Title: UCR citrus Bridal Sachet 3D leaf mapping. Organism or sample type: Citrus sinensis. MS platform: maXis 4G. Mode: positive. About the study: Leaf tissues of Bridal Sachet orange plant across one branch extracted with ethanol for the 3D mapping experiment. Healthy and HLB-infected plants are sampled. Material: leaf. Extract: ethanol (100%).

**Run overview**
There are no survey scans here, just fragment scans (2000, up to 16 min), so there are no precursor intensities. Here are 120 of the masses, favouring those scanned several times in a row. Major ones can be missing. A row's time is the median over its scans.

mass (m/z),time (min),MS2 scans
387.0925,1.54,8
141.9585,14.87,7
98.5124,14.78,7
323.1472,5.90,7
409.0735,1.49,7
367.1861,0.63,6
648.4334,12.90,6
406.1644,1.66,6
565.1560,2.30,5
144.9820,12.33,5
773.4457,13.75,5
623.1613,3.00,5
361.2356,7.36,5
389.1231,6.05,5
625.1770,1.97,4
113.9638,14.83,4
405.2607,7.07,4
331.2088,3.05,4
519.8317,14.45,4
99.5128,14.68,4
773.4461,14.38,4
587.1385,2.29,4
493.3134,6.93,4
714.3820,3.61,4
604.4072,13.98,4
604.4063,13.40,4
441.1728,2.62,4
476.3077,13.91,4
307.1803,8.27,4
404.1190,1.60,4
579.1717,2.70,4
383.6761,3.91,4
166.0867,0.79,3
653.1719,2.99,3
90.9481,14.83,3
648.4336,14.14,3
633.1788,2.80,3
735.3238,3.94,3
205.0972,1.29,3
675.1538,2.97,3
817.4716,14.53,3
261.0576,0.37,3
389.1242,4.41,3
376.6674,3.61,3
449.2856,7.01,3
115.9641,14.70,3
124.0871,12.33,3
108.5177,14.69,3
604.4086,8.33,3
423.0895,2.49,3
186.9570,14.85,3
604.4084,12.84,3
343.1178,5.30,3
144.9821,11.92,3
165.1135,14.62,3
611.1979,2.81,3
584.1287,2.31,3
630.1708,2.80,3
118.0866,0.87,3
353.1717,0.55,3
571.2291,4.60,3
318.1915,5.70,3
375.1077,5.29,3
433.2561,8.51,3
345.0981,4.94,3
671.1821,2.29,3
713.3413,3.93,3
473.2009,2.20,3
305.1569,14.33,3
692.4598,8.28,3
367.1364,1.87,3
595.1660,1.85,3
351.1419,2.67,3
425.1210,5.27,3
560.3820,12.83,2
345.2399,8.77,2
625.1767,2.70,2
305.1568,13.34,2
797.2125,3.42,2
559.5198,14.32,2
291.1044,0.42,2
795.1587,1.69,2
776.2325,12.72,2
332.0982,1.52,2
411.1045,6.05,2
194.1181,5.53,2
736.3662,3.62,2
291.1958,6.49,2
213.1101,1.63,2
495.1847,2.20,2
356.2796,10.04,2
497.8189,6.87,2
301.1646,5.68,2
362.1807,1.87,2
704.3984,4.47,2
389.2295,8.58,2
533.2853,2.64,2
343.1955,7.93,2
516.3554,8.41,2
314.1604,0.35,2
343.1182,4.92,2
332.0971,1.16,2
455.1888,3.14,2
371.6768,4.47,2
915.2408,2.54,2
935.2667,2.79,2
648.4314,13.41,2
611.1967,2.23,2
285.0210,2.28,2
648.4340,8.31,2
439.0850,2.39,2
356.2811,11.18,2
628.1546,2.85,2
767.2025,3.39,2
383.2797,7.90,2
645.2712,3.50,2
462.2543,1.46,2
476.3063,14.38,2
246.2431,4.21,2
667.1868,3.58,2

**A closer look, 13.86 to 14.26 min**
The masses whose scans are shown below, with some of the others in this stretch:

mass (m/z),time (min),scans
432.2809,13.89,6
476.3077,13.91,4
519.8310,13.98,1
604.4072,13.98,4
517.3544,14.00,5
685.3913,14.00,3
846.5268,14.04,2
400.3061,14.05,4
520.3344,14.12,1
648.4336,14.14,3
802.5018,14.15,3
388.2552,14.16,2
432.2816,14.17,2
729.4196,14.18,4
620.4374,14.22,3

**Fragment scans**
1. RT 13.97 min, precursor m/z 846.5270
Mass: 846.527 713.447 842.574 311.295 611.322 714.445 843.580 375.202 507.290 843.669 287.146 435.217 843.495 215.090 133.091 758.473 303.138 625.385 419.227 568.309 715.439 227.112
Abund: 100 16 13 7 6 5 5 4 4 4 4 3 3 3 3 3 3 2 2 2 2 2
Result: Composition C36H80NO20+; not identified further. Another ion of the same compound would help confirm this.

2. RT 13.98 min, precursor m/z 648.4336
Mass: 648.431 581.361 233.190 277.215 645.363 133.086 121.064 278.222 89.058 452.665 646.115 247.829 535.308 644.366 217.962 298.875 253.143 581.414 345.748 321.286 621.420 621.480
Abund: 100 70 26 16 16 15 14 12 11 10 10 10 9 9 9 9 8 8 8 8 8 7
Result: Tentative composition C33H62NO11+. This spectrum alone may not be enough to confirm it.
Peak formulas, by exact mass:
- 648.431 = C33H62NO11+ precursor
- 621.420 = C32H61O11+
- 581.361 = C32H53O9+
- 535.308 = C26H47O11+
- 277.215 = C18H29O2+
- 253.143 = C14H21O4+
- 233.190 = C16H25O+
- 133.086 = C6H13O3+
- 121.064 = C8H9O+
- 89.058 = C4H9O2+

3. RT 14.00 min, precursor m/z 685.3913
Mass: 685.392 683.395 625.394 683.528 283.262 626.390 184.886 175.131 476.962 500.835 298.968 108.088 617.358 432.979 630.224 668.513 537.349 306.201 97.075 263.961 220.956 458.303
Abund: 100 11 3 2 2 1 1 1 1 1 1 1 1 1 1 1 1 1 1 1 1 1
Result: Composition C34H62KO11+; not identified further. Another ion of the same compound would help confirm this.

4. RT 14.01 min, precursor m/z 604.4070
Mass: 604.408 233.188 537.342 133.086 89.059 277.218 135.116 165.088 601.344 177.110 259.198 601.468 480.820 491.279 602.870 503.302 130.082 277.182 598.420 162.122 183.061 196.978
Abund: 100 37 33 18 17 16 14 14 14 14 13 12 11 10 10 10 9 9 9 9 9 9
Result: Tentative composition C28H62NO10S+. This spectrum alone may not be enough to confirm it.

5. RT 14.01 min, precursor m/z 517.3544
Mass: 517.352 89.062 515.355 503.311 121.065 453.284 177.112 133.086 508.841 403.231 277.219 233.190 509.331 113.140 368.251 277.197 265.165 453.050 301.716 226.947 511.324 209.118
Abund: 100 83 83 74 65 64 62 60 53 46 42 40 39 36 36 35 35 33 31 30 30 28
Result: Tentative composition C28H51O8+. What was isolated is the M+2 isotope of that ion.

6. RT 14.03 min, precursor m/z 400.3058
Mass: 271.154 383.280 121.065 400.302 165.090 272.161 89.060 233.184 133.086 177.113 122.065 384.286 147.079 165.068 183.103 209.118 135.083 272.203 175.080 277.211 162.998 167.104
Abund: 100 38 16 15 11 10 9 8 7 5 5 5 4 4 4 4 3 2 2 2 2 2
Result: Tentatively Triton X-45(n=4), CC(C)(C)CC(C)(C)c1ccc(OCCOCCOCCOCCO)cc1 (C22H38O5, [M+NH4]+). Class: Benzene and substituted derivatives.
Peak formulas, by exact mass:
- 400.302 = C22H42NO5+ precursor
- 383.280 = C22H39O5+
- 271.154 = C14H23O5+
- 165.090 = C10H13O2+
- 165.068 = C13H9+
- 147.079 = C10H11O+
- 121.065 = C8H9O+
Ranked candidates for C22H38O5 [M+NH4]+:
- Triton X-45(n=4), CC(C)(C)CC(C)(C)c1ccc(OCCOCCOCCOCCO)cc1 0.67
- CCCCCC(C)(C)c1ccc(OCCOCCOCCOCCO)cc1 0.03
- other 0.30

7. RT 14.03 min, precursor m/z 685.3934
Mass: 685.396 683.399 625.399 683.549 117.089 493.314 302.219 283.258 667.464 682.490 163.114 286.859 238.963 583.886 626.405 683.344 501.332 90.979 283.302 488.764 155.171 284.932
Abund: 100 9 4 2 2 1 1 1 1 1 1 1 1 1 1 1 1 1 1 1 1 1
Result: Composition C34H62KO11+; not identified further. Another ion of the same compound would help confirm this.

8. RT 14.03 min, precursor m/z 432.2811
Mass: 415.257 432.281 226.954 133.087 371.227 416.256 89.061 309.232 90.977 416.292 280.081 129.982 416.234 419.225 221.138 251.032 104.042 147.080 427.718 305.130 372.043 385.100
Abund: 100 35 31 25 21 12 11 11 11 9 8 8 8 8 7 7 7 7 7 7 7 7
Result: Composition C18H42NO10+; not identified further. This scan alone may not settle the call.

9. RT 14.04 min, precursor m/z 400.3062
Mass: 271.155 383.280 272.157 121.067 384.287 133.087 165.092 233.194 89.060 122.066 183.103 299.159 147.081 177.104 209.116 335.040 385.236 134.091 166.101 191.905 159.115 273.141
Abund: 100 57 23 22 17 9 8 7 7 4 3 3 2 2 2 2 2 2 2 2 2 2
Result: Tentatively Triton X-45(n=4), CC(C)(C)CC(C)(C)c1ccc(OCCOCCOCCOCCO)cc1 (C22H38O5, [M+NH4]+). Class: Benzene and substituted derivatives.
Peak formulas, by exact mass:
- 383.280 = C22H39O5+
- 271.155 = C14H23O5+
Ranked candidates for C22H38O5 [M+NH4]+:
- Triton X-45(n=4), CC(C)(C)CC(C)(C)c1ccc(OCCOCCOCCOCCO)cc1 0.66
- CCCCCC(C)(C)c1ccc(OCCOCCOCCOCCO)cc1 0.03
- other 0.31

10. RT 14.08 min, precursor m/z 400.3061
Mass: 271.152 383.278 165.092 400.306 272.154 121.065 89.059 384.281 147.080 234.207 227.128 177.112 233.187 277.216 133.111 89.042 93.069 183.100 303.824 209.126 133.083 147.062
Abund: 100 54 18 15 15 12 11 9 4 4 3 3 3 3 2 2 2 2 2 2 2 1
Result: Tentatively Triton X-45(n=4), CC(C)(C)CC(C)(C)c1ccc(OCCOCCOCCOCCO)cc1 (C22H38O5, [M+NH4]+). Class: Benzene and substituted derivatives.
Peak formulas, by exact mass:
- 400.306 = C22H42NO5+ precursor
- 383.278 = C22H39O5+
- 271.152 = C14H23O5+
- 147.080 = C10H11O+
- 121.065 = C8H9O+
Ranked candidates for C22H38O5 [M+NH4]+:
- Triton X-45(n=4), CC(C)(C)CC(C)(C)c1ccc(OCCOCCOCCOCCO)cc1 0.67
- CCCCCC(C)(C)c1ccc(OCCOCCOCCOCCO)cc1 0.03
- other 0.30

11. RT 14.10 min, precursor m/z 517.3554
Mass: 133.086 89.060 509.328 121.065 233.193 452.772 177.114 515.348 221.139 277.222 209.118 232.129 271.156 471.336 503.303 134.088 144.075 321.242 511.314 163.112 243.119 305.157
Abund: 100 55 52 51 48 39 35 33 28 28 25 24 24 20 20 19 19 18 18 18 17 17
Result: Tentative composition C28H51O8+. What was isolated is the M+2 isotope of that ion.

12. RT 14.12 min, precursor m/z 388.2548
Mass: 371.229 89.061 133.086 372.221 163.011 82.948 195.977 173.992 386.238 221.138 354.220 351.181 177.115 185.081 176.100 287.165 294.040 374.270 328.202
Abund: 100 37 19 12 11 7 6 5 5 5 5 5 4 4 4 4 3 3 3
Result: [M+NH4]+ of C16H34O9, probably Octaethylene glycol, OCCOCCOCCOCCOCCOCCOCCOCCO. This scan alone may not settle the call.
Peak formulas, by exact mass:
- 372.221 = C15H34NO9+
- 371.229 = C16H35O9+
- 185.081 = C9H13O4+
- 133.086 = C6H13O3+ from *CCOCCOCCO
Ranked candidates for C16H34O9 [M+NH4]+:
- Octaethylene glycol, OCCOCCOCCOCCOCCOCCOCCOCCO 0.77
- other 0.23

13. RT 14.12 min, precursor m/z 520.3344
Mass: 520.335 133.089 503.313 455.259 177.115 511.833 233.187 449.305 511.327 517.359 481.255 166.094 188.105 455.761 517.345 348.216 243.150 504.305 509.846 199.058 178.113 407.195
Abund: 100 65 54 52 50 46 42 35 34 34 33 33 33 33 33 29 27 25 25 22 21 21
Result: Tentative composition C22H50NO12+. This scan alone may not settle the call. Some main peaks are unassigned, so the spectrum may be mixed.

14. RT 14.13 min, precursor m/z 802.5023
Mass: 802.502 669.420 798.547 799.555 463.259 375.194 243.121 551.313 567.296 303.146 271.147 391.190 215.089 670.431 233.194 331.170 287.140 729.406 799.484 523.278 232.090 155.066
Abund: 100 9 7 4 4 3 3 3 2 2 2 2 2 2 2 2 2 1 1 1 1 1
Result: Not annotated.

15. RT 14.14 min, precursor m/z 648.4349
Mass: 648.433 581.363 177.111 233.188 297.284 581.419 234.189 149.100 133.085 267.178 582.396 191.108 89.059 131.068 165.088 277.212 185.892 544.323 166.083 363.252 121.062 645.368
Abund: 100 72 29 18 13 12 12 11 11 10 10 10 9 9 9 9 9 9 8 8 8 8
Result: Tentative composition C33H62NO11+. This spectrum alone may not be enough to confirm it.
Peak formulas, by exact mass:
- 648.433 = C33H62NO11+ precursor
- 582.396 = C32H56NO8+
- 581.419 = C30H61O10+
- 581.363 = C32H53O9+
- 267.178 = C12H27O6+
- 233.188 = C16H25O+
- 191.108 = C12H15O2+
- 177.111 = C8H17O4+
- 133.085 = C6H13O3+
- 89.059 = C4H9O2+

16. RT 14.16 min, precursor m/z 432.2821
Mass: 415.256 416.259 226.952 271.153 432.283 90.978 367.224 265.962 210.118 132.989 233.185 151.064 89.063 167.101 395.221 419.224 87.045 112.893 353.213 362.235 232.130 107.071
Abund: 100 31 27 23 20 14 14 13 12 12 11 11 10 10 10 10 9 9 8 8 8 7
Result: Tentative composition C18H42NO10+. This scan alone may not settle the call.

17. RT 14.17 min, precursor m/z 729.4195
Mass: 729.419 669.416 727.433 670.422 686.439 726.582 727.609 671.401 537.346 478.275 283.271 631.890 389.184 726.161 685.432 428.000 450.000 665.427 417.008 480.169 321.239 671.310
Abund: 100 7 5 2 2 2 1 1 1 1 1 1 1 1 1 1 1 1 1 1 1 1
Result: Composition C36H66KO12+; not identified further. Another ion of the same compound would help confirm this.

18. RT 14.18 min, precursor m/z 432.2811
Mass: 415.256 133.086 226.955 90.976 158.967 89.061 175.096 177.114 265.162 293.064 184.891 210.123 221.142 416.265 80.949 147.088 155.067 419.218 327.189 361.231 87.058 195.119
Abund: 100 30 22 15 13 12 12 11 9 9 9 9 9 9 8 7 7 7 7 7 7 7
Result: [M+NH4]+ of C18H38O10, probably Nonaethylene glycol, OCCOCCOCCOCCOCCOCCOCCOCCOCCO. Class: Organooxygen compounds. This scan alone may not settle the call.
Peak formulas, by exact mass:
- 415.256 = C18H39O10+
- 175.096 = C8H15O4+
- 133.086 = C6H13O3+ from *CCOCCOCCO
Ranked candidates for C18H38O10 [M+NH4]+:
- Nonaethylene glycol, OCCOCCOCCOCCOCCOCCOCCOCCOCCO 0.79
- other 0.21

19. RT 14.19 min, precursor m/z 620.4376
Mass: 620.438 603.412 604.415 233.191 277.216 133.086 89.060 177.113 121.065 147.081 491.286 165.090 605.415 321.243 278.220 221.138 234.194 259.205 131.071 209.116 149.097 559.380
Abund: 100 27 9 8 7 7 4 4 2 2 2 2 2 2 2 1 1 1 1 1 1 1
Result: Tentatively Igepal CA, CC(C)(C)CC(C)(C)c1ccc(OCCOCCOCCOCCOCCOCCOCCOCCOCCO)cc1 (C32H58O10, [M+NH4]+).
Peak formulas, by exact mass:
- 620.438 = C32H62NO10+ precursor
- 603.412 = C32H59O10+
- 491.286 = C24H43O10+
- 321.243 = C20H33O3+
- 277.216 = C18H29O2+
- 233.191 = C16H25O+
- 221.138 = C10H21O5+
- 177.113 = C8H17O4+
- 165.090 = C10H13O2+
- 147.081 = C10H11O+
- 133.086 = C6H13O3+
- 121.065 = C8H9O+
- 89.060 = C4H9O2+
Ranked candidates for C32H58O10 [M+NH4]+:
- Igepal CA, CC(C)(C)CC(C)(C)c1ccc(OCCOCCOCCOCCOCCOCCOCCOCCOCCO)cc1 0.60
- CCCCCCCCc1ccc(OCCOCCOCCOCCOCCOCCOCCOCCOCCO)cc1 0.13
- other 0.27

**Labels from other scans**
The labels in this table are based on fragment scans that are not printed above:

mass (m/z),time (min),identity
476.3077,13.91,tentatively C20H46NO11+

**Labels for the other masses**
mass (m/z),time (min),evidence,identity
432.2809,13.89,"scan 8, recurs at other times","probably C18H42NO10+ (perhaps background, or a peak's tail)"
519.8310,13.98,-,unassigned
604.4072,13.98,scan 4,tentatively C28H62NO10S+
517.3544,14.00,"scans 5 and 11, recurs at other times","perhaps an isotope peak of C28H51O8+ (perhaps background, or a peak's tail)"
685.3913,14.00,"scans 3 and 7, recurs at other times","probably C34H62KO11+ (perhaps background, or a peak's tail)"
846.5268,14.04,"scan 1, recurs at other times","probably C36H80NO20+ (perhaps background, or a peak's tail)"
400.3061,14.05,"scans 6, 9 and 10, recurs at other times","tentatively Triton X-45(n=4), C22H38O5 [M+NH4]+, usually a lab contaminant (perhaps background, or a peak's tail)"
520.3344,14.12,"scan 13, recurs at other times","tentatively C22H50NO12+ (the spectrum may be mixed) (perhaps background, or a peak's tail)"
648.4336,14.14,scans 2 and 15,tentatively C33H62NO11+
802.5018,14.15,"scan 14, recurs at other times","unassigned (perhaps background, or a peak's tail)"
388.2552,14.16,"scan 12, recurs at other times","likely Octaethylene glycol, C16H34O9 [M+NH4]+, usually a lab contaminant (perhaps background, or a peak's tail)"
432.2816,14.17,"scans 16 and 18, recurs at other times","likely Nonaethylene glycol, C18H38O10 [M+NH4]+, usually a lab contaminant (perhaps background, or a peak's tail)"
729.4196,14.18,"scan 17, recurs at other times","probably C36H66KO12+ (perhaps background, or a peak's tail)"
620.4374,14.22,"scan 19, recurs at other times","tentatively Igepal CA, C32H58O10 [M+NH4]+, usually a lab contaminant (perhaps background, or a peak's tail)"